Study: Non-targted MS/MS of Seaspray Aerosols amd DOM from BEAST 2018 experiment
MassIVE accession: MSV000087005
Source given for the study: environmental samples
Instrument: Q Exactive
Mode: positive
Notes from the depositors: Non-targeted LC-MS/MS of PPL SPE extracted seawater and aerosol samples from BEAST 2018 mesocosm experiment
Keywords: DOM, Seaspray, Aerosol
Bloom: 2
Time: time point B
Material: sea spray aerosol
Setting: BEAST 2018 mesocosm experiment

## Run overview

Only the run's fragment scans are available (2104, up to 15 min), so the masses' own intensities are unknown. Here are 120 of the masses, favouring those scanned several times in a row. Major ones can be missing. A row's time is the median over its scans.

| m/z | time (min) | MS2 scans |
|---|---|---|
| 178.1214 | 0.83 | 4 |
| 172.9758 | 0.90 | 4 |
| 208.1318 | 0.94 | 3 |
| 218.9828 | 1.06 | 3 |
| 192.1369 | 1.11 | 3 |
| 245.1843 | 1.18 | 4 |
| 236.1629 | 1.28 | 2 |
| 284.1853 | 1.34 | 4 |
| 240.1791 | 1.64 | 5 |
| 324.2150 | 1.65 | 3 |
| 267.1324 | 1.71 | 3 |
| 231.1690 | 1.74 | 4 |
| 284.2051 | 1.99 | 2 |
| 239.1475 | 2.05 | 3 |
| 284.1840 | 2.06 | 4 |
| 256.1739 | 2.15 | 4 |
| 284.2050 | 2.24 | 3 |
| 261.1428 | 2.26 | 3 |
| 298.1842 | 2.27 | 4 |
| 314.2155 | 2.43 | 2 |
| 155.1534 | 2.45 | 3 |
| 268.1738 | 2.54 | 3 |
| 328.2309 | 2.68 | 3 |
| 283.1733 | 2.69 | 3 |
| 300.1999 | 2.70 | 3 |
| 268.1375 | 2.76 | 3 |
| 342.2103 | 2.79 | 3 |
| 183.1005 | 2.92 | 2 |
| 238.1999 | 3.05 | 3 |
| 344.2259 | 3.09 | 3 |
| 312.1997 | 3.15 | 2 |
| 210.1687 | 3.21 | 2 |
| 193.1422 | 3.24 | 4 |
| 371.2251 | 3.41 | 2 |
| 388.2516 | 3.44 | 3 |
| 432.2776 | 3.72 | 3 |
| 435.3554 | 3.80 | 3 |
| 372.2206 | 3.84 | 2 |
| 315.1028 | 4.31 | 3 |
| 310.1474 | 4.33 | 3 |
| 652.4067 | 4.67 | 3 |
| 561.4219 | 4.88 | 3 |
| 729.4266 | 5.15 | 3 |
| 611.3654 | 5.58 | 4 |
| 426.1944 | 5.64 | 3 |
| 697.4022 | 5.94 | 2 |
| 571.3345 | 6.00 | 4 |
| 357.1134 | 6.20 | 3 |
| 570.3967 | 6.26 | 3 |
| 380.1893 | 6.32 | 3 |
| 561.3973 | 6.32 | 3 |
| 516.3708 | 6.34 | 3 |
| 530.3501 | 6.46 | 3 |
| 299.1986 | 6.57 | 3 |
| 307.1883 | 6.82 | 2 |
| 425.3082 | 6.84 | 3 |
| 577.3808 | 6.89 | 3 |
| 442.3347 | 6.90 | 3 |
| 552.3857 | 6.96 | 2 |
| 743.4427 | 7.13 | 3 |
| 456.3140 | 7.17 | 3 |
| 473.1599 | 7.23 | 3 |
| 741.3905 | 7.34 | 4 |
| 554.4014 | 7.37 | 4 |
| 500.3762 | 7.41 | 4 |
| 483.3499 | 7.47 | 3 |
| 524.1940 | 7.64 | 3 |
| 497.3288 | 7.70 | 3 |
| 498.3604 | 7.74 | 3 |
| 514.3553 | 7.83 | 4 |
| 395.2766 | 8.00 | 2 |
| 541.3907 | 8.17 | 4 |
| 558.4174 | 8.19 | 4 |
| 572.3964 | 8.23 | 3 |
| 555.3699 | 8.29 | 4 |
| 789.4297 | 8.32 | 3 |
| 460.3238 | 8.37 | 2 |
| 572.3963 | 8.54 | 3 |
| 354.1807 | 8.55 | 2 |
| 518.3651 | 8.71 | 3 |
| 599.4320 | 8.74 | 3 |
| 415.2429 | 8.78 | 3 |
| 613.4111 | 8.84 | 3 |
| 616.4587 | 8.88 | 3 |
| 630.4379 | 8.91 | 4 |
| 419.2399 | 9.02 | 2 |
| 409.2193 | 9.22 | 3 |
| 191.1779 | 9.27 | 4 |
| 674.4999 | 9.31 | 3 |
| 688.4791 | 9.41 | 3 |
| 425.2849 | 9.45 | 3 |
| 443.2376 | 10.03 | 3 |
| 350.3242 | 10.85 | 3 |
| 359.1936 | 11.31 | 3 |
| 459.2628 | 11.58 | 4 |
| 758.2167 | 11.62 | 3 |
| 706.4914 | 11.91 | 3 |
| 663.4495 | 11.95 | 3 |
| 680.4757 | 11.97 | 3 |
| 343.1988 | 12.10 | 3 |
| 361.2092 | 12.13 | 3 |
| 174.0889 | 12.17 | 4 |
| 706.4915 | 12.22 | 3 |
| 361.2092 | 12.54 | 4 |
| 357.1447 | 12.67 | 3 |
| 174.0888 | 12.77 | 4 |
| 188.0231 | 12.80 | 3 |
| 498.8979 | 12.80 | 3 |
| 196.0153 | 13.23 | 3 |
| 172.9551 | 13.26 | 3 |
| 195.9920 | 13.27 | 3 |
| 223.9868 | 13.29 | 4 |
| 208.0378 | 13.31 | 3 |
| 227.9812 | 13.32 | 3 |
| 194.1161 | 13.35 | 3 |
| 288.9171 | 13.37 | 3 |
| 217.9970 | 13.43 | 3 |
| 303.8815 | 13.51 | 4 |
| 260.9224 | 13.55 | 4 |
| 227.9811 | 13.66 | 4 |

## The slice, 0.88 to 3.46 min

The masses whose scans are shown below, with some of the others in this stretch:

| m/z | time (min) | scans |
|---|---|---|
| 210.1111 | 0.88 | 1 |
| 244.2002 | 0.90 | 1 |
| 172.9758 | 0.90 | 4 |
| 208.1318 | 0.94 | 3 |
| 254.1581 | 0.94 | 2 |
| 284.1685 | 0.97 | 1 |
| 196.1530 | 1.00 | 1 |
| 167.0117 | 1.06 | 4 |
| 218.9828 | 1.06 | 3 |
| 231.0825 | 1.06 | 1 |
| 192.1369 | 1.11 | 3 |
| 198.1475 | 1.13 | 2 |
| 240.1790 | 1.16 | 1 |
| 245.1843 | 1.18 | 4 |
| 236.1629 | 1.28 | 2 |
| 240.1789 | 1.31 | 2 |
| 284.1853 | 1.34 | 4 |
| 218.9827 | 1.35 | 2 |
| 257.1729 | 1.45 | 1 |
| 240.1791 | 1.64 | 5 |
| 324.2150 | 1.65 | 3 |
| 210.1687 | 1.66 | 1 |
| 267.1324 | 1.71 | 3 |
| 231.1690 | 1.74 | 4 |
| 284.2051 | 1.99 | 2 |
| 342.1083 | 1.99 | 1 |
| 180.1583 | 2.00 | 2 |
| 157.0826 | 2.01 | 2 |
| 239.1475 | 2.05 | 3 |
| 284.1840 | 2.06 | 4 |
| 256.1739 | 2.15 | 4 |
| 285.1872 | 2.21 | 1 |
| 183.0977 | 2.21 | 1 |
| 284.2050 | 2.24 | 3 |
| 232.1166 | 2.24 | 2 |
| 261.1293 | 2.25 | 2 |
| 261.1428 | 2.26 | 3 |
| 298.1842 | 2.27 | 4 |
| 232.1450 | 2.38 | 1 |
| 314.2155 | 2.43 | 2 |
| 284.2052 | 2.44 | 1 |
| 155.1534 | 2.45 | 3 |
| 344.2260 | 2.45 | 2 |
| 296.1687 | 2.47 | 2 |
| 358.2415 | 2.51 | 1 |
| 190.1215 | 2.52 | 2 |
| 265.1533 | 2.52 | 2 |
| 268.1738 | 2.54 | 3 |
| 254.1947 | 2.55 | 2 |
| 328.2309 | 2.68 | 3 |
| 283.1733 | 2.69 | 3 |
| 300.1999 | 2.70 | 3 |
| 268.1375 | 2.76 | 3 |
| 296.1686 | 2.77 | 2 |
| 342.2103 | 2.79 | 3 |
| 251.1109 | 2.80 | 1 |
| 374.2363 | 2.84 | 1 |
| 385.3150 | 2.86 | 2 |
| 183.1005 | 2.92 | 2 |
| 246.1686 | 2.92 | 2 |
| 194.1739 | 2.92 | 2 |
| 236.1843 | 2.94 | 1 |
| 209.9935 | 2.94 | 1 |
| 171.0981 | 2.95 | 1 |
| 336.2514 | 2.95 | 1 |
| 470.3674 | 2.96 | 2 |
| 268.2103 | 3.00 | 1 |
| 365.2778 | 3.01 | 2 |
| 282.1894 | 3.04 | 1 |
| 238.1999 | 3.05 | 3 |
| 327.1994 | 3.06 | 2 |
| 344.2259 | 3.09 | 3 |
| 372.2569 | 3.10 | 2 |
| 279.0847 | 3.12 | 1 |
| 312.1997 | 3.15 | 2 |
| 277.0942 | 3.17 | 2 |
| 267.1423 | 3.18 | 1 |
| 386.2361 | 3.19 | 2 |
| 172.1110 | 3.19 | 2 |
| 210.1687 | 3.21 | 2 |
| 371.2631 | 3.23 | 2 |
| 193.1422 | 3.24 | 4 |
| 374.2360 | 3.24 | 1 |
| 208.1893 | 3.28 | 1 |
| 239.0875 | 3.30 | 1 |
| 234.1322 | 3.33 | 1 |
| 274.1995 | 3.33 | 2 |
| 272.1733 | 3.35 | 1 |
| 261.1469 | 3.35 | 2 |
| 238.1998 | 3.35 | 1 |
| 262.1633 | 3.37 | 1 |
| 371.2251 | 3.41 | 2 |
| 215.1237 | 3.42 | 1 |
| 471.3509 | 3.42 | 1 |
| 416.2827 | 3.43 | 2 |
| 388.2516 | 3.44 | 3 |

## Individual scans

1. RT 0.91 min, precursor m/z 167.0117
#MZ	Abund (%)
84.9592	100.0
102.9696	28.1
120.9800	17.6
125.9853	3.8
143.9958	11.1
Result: Likely inorganic or metal-containing ion. (p = 0.80)

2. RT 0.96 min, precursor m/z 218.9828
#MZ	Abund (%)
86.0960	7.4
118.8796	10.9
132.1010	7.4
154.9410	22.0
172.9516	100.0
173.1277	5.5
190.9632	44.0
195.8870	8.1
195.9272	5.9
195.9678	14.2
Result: Likely inorganic or metal-containing ion. (p = 0.80)

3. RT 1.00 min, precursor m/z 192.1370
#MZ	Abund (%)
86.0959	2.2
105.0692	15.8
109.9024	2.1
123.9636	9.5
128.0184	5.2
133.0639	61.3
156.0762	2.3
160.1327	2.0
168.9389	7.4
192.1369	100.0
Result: Tentative composition C12H18NO+. This spectrum alone may not be enough to confirm it. (p = 0.75).
Annotated peaks: 105.0692 = C8H9+ loss of C4H9NO | 133.0639 = C9H9O+ loss of C3H9N | 192.1369 = precursor

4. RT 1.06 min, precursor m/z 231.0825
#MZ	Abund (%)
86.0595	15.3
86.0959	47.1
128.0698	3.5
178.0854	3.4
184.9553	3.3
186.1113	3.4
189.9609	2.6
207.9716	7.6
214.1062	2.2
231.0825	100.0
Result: By mass alone: 128.0698 C6H10NO2+.

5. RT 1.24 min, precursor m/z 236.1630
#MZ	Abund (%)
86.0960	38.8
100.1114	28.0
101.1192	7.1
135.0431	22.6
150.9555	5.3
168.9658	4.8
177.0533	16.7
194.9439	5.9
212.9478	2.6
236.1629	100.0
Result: [M]+ of C14H22NO2; best candidate, uncertain: (4-carboxyphenyl)methyl-triethylazanium, CC[N+](CC)(CC)Cc1ccc(C(=O)O)cc1. This scan alone may not settle the call. (p = 0.51).
Chance of each structure for C14H22NO2 [M]+: (4-carboxyphenyl)methyl-triethylazanium, CC[N+](CC)(CC)Cc1ccc(C(=O)O)cc1 (51%) | none of these (49%)
Annotated peaks: 86.0960 = C5H12N+ | 100.1114 = C6H14N+ | 135.0431 = C8H7O2+ | 236.1629 = precursor

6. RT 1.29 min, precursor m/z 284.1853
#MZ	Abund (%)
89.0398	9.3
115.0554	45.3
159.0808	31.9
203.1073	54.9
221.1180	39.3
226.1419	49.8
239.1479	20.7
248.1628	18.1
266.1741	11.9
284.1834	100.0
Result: Neutral losses: H2O to 266.1741.

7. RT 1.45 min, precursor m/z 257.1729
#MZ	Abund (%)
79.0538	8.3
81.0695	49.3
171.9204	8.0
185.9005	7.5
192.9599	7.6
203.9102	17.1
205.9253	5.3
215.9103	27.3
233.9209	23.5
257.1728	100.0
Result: By mass alone: 81.0695 C6H9+, 79.0538 C6H7+.

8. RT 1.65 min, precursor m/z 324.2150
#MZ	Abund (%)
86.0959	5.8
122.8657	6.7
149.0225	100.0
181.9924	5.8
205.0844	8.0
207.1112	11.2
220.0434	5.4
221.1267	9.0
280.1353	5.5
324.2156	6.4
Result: Tentative composition C18H30NO4+. (p = 0.65).
Annotated peaks: 86.0959 = C5H12N+ | 149.0225 = C8H5O3+ | 324.2156 = precursor

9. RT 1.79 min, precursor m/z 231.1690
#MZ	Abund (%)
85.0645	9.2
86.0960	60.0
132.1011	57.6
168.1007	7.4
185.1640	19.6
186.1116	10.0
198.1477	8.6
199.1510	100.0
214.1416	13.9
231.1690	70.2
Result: C11H23N2O3+; most likely C11H22N2O3 as [M+H]+. No structure assigned. (p = 0.96).
Annotated peaks: 85.0645 = C5H9O+ | 86.0960 = C5H12N+ | 132.1011 = C6H14NO2+ loss of C5H9NO | 168.1007 = C9H14NO2+ | 185.1640 = C10H21N2O+ loss of CH2O2 | 186.1116 = C9H16NO3+ loss of C2H7N | 214.1416 = C11H20NO3+ loss of NH3 | 231.1690 = precursor

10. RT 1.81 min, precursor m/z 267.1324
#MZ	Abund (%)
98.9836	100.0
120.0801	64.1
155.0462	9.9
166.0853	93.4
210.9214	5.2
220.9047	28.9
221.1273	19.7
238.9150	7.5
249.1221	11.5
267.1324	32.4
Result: The ion is C13H19N2O4+. This scan alone may not settle the call. (p = 0.98).
Annotated peaks: 120.0801 = C8H10N+ | 166.0853 = C9H12NO2+ | 221.1273 = C12H17N2O2+ loss of CH2O2 | 249.1221 = C13H17N2O3+ loss of H2O | 267.1324 = precursor

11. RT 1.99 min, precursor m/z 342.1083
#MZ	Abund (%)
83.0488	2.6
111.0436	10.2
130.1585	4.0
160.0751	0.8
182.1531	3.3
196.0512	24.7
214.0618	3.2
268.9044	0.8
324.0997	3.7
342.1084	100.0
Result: Neutral losses: C6H10O4 to 196.0512. Candidate ion formulas, none certain: C15H21NO6P+ 0.82; C16H21ClNO5+ 0.17. The first would be C15H20NO6P as [M+H]+. If C15H21NO6P+: peaks explained: 214.0618 C9H13NO3P+, 111.0436 C6H7O2+, 83.0488 C5H7O+.

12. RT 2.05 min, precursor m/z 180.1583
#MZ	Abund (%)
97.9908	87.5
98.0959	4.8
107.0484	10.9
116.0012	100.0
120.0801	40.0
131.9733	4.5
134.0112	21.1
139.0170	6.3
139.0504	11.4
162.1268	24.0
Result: Unassigned.

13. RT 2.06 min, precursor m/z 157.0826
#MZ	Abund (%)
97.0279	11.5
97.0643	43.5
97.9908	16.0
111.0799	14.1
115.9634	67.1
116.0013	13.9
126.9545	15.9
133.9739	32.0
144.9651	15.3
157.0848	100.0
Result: By mass alone: 97.0279 C5H5O2+.

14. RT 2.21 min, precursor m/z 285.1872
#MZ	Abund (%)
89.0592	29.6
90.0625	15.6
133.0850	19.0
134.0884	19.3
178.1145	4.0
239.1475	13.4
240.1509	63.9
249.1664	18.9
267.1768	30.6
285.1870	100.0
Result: Neutral losses: H2O to 267.1768, 2 H2O to 249.1664. By mass alone: 89.0592 C4H9O2+. Often a marker: 89.0592 (polyethylene glycol unit); isomers are possible.

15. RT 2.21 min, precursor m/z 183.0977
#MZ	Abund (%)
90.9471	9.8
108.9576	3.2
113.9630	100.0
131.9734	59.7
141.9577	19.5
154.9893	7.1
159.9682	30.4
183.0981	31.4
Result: Likely inorganic or metal-containing ion. (p = 0.80)

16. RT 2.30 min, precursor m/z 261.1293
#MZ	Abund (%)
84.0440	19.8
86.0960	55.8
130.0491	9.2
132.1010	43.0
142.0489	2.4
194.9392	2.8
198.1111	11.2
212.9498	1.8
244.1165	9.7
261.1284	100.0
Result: Not annotated.

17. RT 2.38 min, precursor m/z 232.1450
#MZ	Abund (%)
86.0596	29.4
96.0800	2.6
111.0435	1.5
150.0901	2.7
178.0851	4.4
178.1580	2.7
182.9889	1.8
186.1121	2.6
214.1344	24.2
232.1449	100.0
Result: Neutral losses: H2O to 214.1344. By mass alone: 150.0901 C9H12NO+, 96.0800 C6H10N+, 86.0596 C4H8NO+.

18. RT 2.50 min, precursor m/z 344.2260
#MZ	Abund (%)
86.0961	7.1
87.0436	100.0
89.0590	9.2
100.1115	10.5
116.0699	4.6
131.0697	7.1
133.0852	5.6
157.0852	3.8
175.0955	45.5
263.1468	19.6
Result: [M+NH4]+ of C14H30O8, probably heptaethylene glycol, OCCOCCOCCOCCOCCOCCOCCO. This scan alone may not settle the call. (p = 0.75).
Chance of each structure for C14H30O8 [M+NH4]+: heptaethylene glycol, OCCOCCOCCOCCOCCOCCOCCO (75%) | none of these (25%)
Annotated peaks: 87.0436 = C4H7O2+ | 89.0590 = C4H9O2+ (piece *CCOCCO) | 131.0697 = C6H11O3+ | 133.0852 = C6H13O3+ (piece *CCOCCOCCO) | 175.0955 = C8H15O4+ | 263.1468 = C12H23O6+

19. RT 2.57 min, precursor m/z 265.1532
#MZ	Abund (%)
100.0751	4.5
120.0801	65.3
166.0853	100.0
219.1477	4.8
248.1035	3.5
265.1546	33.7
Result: [M+H]+ of C14H20N2O3; a weak lead is 2-(5-aminopentanoylamino)-3-phenylpropanoic acid, NCCCCC(=O)NC(Cc1ccccc1)C(=O)O or something close to it. (p = 0.51).
Chance of each structure for C14H20N2O3 [M+H]+: 2-(5-aminopentanoylamino)-3-phenylpropanoic acid, NCCCCC(=O)NC(Cc1ccccc1)C(=O)O (24%) | 2-(4-aminopentanoylamino)-3-phenylpropanoic acid, CC(N)CCC(=O)NC(Cc1ccccc1)C(=O)O (11%) | 2-[(4-amino-2-methylbutanoyl)amino]-3-phenylpropanoic acid, CC(CCN)C(=O)NC(Cc1ccccc1)C(=O)O (4%) | none of these (61%)
Annotated peaks: 100.0751 = C5H10NO+ | 120.0801 = C8H10N+ | 166.0853 = C9H12NO2+ loss of C5H9NO | 219.1477 = C13H19N2O+ loss of CH2O2 | 265.1546 = precursor

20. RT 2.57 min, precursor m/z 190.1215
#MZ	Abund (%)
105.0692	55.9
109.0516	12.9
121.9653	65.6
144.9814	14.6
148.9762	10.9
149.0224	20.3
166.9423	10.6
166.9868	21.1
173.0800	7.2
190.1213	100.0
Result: The ion is C12H16NO+.

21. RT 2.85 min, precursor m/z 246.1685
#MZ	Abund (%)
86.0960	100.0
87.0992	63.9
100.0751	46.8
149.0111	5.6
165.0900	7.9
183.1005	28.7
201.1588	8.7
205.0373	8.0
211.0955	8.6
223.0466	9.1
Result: Tentative composition C12H24NO4+. (p = 0.59).
Annotated peaks: 86.0960 = C5H12N+ | 100.0751 = C5H10NO+ | 165.0900 = C10H13O2+ | 183.1005 = C10H15O3+

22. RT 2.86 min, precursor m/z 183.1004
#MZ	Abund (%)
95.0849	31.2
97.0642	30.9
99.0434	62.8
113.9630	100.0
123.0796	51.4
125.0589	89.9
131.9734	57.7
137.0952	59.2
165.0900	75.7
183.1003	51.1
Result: C10H15O3+; most likely C10H14O3 as [M+H]+. No structure assigned. (p = 0.84).
Annotated peaks: 95.0849 = C7H11+ loss of C3H4O3 | 97.0642 = C6H9O+ loss of C4H6O2 | 99.0434 = C5H7O2+ loss of C5H8O | 123.0796 = C8H11O+ loss of C2H4O2 | 125.0589 = C7H9O2+ loss of C3H6O | 137.0952 = C9H13O+ loss of CH2O2 | 165.0900 = C10H13O2+ loss of H2O | 183.1003 = precursor

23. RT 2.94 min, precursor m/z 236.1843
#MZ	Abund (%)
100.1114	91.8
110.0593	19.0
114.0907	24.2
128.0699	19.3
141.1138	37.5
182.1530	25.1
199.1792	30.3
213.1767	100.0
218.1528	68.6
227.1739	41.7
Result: Neutral losses: 3 H2O to 182.1530. By mass alone: 100.1114 C6H14N+.

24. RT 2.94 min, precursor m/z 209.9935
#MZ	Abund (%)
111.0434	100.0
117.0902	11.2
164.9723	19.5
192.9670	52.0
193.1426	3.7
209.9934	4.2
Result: Neutral losses: NH3 to 192.9670, CH3NO to 164.9723.

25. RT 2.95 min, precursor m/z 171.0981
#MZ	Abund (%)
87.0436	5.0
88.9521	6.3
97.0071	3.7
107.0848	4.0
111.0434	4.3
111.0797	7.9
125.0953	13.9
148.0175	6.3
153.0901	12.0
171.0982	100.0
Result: By mass alone: 111.0434 C6H7O2+.

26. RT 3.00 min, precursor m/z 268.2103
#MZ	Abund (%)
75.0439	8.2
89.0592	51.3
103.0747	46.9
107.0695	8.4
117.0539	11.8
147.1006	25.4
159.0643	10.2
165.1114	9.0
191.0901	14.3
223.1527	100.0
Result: C12H30NO5+; most likely C12H26O5 as [M+NH4]+. No structure assigned. (p = 0.82). Class: Organooxygen compounds.
Annotated peaks: 75.0439 = C3H7O2+ | 89.0592 = C4H9O2+ | 103.0747 = C5H11O2+ | 107.0695 = C4H11O3+ | 117.0539 = C5H9O3+ | 147.1006 = C7H15O3+ | 165.1114 = C7H17O4+ | 223.1527 = C10H23O5+ loss of C2H7N

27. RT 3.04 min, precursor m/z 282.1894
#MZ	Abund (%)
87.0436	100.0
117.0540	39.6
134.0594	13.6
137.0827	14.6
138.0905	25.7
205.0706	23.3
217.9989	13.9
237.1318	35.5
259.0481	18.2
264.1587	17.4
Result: Tentative composition C12H28NO6+. (p = 0.86).
Annotated peaks: 87.0436 = C4H7O2+ | 117.0540 = C5H9O3+ | 237.1318 = C10H21O6+ loss of C2H7N

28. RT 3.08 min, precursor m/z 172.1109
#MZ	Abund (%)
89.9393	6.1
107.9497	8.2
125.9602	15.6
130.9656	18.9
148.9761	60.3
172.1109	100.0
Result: Likely inorganic or metal-containing ion. (p = 0.80)

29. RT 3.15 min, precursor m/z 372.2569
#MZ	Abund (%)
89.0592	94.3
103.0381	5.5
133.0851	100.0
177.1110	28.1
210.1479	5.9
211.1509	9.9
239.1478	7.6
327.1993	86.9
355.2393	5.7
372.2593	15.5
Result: C16H38NO8+; most likely C16H34O8 as [M+NH4]+. No structure assigned. (p = 0.86). Class: Organooxygen compounds.
Annotated peaks: 89.0592 = C4H9O2+ | 103.0381 = C4H7O3+ | 133.0851 = C6H13O3+ | 177.1110 = C8H17O4+ | 239.1478 = C10H23O6+ | 327.1993 = C14H31O8+ loss of C2H7N | 372.2593 = precursor

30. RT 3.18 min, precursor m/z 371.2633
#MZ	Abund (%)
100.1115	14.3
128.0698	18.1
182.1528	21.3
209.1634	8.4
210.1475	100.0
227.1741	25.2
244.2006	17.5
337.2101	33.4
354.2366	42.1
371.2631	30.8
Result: [M+H]+ of C18H34N4O4, probably N'-[6-[(6-amino-6-oxohexanoyl)amino]hexyl]hexanediamide, NC(=O)CCCCC(=O)NCCCCCCNC(=O)CCCCC(N)=O. (p = 0.76).
Chance of each structure for C18H34N4O4 [M+H]+: N'-[6-[(6-amino-6-oxohexanoyl)amino]hexyl]hexanediamide, NC(=O)CCCCC(=O)NCCCCCCNC(=O)CCCCC(N)=O (76%) | none of these (24%)
Annotated peaks: 100.1115 = C6H14N+ | 128.0698 = C6H10NO2+ (piece *C(=O)CCCCC(N)=O) | 182.1528 = C11H20NO+ | 209.1634 = C12H21N2O+ | 210.1475 = C12H20NO2+ | 227.1741 = C12H23N2O2+ (piece *CCCCCCNC(=O)CCCCC(N)=O) | 244.2006 = C12H26N3O2+ (piece *NCCCCCCNC(=O)CCCCC(N)=O) | 354.2366 = C18H32N3O4+ loss of NH3 | 371.2631 = precursor

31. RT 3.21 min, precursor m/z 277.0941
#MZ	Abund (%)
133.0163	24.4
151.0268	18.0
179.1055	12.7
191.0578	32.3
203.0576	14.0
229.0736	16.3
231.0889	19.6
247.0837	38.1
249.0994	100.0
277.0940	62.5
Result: Reads as calcium adduct ion (CaC10H21O6+). (p = 0.95)

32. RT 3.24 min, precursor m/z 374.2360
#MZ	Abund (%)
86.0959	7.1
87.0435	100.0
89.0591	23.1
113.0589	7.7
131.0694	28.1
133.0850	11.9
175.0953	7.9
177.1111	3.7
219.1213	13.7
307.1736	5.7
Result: Tentative composition C15H36NO9+. (p = 0.66).
Chance of each structure for C15H32O9 [M+NH4]+: COC(O)COCCOCCOCCOCCOCCOCCO (41%) | none of these (59%)
Annotated peaks: 87.0435 = C4H7O2+ | 89.0591 = C4H9O2+ | 113.0589 = C6H9O2+ | 131.0694 = C6H11O3+ | 133.0850 = C6H13O3+ | 175.0953 = C8H15O4+ | 307.1736 = C14H27O7+

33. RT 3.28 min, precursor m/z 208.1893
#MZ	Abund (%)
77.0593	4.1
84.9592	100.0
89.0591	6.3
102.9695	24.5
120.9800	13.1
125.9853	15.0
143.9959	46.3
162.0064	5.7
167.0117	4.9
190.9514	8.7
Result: Tentative composition C10H26NO3+. This spectrum alone may not be enough to confirm it. Much of the strong signal is not assigned to this ion.

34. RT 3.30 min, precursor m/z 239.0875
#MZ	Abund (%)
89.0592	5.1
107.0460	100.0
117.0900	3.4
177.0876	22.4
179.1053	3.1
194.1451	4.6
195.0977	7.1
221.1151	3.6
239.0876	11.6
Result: C10H16NaO5+; most likely C10H16O5 as [M+Na]+. No structure assigned. (p = 0.81).
Annotated peaks: 89.0592 = C4H9O2+ | 107.0460 = C5H8NaO+ | 177.0876 = C9H14NaO2+ loss of CH2O3 | 195.0977 = C9H16NaO3+ loss of CO2 | 239.0876 = precursor

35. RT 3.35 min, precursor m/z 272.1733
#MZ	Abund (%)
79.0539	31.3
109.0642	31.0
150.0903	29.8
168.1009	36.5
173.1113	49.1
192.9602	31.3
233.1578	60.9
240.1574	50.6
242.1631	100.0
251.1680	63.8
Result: Neutral losses: CH2O to 242.1631. By mass alone: 150.0903 C9H12NO+, 109.0642 C7H9O+, 79.0539 C6H7+.

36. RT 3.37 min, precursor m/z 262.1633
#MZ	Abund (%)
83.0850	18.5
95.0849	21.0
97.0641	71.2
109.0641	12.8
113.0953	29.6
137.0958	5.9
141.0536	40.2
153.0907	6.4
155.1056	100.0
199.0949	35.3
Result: C12H24NO5+; most likely C12H20O5 as [M+NH4]+. No structure assigned. (p = 0.78).
Annotated peaks: 83.0850 = C6H11+ | 95.0849 = C7H11+ | 97.0641 = C6H9O+ | 109.0641 = C7H9O+ | 113.0953 = C7H13O+ | 137.0958 = C9H13O+ | 141.0536 = C7H9O3+ | 153.0907 = C9H13O2+ | 155.1056 = C9H15O2+ | 199.0949 = C10H15O4+

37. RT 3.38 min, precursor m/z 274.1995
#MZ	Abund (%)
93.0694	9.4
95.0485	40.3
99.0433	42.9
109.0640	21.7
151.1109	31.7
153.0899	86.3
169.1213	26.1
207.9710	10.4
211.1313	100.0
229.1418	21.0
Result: Tentative composition C14H28NO4+. This ion alone may not settle the call. (p = 0.76).
Annotated peaks: 93.0694 = C7H9+ | 95.0485 = C6H7O+ | 99.0433 = C5H7O2+ | 109.0640 = C7H9O+ | 169.1213 = C10H17O2+ | 211.1313 = C12H19O3+ | 229.1418 = C12H21O4+ loss of C2H7N

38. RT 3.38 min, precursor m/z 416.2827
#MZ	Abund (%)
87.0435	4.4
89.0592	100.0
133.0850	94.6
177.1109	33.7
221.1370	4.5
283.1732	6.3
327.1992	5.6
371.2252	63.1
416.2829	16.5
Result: C18H42NO9+; most likely C18H38O9 as [M+NH4]+. No structure assigned. (p = 0.84). Class: Organooxygen compounds.
Chance of each structure for C18H38O9 [M+NH4]+: 3,6,9,12,15,18,21,24-octaoxahexacosan-1-ol, CCOCCOCCOCCOCCOCCOCCOCCOCCO (41%) | none of these (59%)
Annotated peaks: 87.0435 = C4H7O2+ | 89.0592 = C4H9O2+ | 133.0850 = C6H13O3+ | 177.1109 = C8H17O4+ | 221.1370 = C10H21O5+ | 283.1732 = C12H27O7+ | 327.1992 = C14H31O8+ loss of C4H11NO | 371.2252 = C16H35O9+ loss of C2H7N | 416.2829 = precursor

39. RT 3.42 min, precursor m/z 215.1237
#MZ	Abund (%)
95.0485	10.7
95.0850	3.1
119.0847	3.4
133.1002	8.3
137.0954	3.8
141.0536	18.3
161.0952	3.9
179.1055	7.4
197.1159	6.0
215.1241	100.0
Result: The ion is C9H20NaO4+. This ion alone may not settle the call.

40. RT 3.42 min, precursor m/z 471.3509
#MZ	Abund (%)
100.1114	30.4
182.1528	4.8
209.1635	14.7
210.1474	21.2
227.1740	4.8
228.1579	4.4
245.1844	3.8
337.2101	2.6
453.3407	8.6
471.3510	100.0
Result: [M+H]+ of C24H46N4O5; a weak lead is NCCCCCCNC(=O)CCCCC(=O)NCCCCCCNC(=O)CCCCC(=O)O or something close to it. (p = 0.52).
Chance of each structure for C24H46N4O5 [M+H]+: NCCCCCCNC(=O)CCCCC(=O)NCCCCCCNC(=O)CCCCC(=O)O (40%) | none of these (60%)
Annotated peaks: 100.1114 = C6H14N+ | 182.1528 = C11H20NO+ | 209.1635 = C12H21N2O+ | 210.1474 = C12H20NO2+ | 227.1740 = C12H23N2O2+ | 228.1579 = C12H22NO3+ | 245.1844 = C12H25N2O3+ | 453.3407 = C24H45N4O4+ loss of H2O | 471.3510 = precursor

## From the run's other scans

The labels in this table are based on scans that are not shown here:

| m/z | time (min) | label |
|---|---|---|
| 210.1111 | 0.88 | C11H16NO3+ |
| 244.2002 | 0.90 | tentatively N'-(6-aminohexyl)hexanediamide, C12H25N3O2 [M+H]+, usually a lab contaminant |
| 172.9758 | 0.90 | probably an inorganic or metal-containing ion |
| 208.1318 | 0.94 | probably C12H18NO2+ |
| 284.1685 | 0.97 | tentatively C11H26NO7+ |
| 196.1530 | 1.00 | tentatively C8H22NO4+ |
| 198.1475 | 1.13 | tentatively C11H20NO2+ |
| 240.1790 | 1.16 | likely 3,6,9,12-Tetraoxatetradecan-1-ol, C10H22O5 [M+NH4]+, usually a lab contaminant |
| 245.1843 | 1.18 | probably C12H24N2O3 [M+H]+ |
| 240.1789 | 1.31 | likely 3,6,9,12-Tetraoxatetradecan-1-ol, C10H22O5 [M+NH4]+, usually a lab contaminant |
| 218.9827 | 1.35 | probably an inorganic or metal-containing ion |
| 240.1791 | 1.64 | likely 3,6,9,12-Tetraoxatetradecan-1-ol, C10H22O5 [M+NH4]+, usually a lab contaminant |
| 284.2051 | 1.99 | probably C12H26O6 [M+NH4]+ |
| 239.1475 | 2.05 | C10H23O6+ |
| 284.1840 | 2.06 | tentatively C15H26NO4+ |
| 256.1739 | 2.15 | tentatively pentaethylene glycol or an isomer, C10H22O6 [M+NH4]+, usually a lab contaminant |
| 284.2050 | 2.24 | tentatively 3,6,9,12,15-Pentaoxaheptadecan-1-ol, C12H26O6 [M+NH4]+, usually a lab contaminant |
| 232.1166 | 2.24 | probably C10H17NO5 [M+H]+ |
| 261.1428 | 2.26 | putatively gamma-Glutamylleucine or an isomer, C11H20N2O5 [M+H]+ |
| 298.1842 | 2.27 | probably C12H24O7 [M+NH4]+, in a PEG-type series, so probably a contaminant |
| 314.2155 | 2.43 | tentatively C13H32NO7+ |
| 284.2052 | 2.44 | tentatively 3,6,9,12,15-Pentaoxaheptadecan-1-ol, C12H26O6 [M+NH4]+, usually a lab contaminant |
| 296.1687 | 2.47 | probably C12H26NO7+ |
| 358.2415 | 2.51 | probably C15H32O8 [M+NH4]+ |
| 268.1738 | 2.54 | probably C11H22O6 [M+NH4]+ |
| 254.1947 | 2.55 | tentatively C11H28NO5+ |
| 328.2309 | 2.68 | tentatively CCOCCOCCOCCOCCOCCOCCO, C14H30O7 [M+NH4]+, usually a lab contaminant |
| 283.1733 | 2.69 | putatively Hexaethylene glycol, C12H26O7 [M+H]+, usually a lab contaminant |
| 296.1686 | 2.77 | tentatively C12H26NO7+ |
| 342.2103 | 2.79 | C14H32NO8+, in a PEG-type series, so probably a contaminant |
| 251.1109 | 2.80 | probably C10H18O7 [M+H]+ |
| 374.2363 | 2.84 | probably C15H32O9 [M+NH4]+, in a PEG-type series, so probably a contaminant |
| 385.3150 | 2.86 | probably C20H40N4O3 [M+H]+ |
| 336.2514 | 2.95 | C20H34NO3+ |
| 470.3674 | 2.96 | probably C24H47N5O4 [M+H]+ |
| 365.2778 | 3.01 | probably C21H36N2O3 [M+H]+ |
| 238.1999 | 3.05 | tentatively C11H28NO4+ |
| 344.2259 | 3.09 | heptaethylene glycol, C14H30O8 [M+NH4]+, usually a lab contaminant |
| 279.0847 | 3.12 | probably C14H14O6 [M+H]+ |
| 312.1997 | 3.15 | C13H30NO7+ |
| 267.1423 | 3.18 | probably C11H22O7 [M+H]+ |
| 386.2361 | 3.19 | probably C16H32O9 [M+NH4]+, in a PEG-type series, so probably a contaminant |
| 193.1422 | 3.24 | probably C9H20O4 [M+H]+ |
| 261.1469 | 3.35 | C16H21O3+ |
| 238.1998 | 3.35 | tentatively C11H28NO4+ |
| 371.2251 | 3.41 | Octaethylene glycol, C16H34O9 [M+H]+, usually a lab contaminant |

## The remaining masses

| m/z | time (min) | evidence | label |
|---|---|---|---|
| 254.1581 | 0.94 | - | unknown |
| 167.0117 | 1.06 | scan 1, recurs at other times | probably an inorganic or metal-containing ion (perhaps background, or a peak's tail) |
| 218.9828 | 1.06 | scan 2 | probably an inorganic or metal-containing ion |
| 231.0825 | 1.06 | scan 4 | unknown |
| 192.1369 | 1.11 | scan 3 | tentatively C12H18NO+ |
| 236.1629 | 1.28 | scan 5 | tentatively (4-carboxyphenyl)methyl-triethylazanium, C14H22NO2 [M]+, usually a lab contaminant |
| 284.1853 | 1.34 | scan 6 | unknown |
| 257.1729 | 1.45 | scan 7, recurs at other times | unknown (perhaps background, or a peak's tail) |
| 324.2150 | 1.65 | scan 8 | tentatively C18H30NO4+ |
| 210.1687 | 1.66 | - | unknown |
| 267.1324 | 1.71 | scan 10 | probably C13H19N2O4+ |
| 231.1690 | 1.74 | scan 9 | probably C11H22N2O3 [M+H]+ |
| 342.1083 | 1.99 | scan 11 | unknown |
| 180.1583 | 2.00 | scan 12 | unknown |
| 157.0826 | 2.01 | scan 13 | unknown |
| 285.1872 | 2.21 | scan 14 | unknown |
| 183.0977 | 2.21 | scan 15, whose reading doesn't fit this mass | unknown |
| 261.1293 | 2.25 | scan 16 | unknown |
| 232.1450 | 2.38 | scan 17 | unknown |
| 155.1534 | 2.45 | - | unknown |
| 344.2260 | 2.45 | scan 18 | likely heptaethylene glycol, C14H30O8 [M+NH4]+, usually a lab contaminant |
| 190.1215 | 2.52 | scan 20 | probably C12H16NO+ |
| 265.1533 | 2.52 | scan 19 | tentatively 2-(5-aminopentanoylamino)-3-phenylpropanoic acid or an isomer, C14H20N2O3 [M+H]+ |
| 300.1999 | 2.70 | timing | probably [M+NH4]+ of the molecule that gives 283.1733 (putatively Hexaethylene glycol), usually a lab contaminant |
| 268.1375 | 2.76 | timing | probably [M+NH4]+ of the molecule that gives 251.1109 (C10H18O7) |
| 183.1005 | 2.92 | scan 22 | probably C10H14O3 [M+H]+ |
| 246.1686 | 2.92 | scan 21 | tentatively C12H24NO4+ |
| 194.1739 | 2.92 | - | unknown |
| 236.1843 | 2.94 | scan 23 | unknown |
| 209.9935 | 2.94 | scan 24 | unknown |
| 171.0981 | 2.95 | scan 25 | unknown |
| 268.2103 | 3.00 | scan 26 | probably C12H26O5 [M+NH4]+ |
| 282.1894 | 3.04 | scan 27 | tentatively C12H28NO6+ |
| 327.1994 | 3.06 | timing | probably [M+H]+ of the molecule that gives 344.2259 (heptaethylene glycol), usually a lab contaminant |
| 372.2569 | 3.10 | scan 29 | probably C16H34O8 [M+NH4]+, in a PEG-type series, so probably a contaminant |
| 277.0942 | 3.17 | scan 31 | probably a calcium adduct ion |
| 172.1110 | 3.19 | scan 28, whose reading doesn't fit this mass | unknown |
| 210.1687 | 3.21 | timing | probably [M+NH4]+ of the molecule that gives 193.1422 (C9H20O4) |
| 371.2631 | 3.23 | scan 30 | likely N'-[6-[(6-amino-6-oxohexanoyl)amino]hexyl]hexanediamide, C18H34N4O4 [M+H]+, usually a lab contaminant |
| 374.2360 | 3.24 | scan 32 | tentatively C15H36NO9+, in a PEG-type series, so probably a contaminant |
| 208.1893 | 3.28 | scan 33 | tentatively C10H26NO3+ (the spectrum may be mixed) |
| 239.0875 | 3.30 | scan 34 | probably C10H16O5 [M+Na]+ |
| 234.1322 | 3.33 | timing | probably [M+NH4]+ of the molecule that gives 239.0875 (C10H16O5) |
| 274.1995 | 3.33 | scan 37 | tentatively C14H28NO4+ |
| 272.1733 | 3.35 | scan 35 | unknown |
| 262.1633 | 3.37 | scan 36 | probably C12H20O5 [M+NH4]+ |
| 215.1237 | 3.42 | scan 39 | probably C9H20NaO4+ |
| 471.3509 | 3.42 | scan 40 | tentatively NCCCCCCNC(=O)CCCCC(=O)NCCCCCCNC(=O)CCCCC(=O)O or an isomer, C24H46N4O5 [M+H]+, usually a lab contaminant |
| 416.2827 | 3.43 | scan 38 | probably C18H38O9 [M+NH4]+, in a PEG-type series, so probably a contaminant |
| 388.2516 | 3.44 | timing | probably [M+NH4]+ of the molecule that gives 371.2251 (Octaethylene glycol), usually a lab contaminant |

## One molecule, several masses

- At 2.69 min, 2 masses probably come from one molecule, putatively Hexaethylene glycol (C12H26O7), usually a lab contaminant: 283.1733 [M+H]+ and 300.1999 [M+NH4]+.
- At 2.80 min, 2 masses probably come from one molecule, C10H18O7: 251.1109 [M+H]+ and 268.1375 [M+NH4]+.
- At 3.09 min, 2 masses probably come from one molecule, heptaethylene glycol (C14H30O8), usually a lab contaminant: 344.2259 [M+NH4]+ and 327.1994 [M+H]+.
- At 3.24 min, 2 masses probably come from one molecule, C9H20O4: 193.1422 [M+H]+ and 210.1687 [M+NH4]+.
- At 3.30 min, 2 masses probably come from one molecule, C10H16O5: 239.0875 [M+Na]+ and 234.1322 [M+NH4]+.
- At 3.41 min, 2 masses probably come from one molecule, Octaethylene glycol (C16H34O9), usually a lab contaminant: 371.2251 [M+H]+ and 388.2516 [M+NH4]+.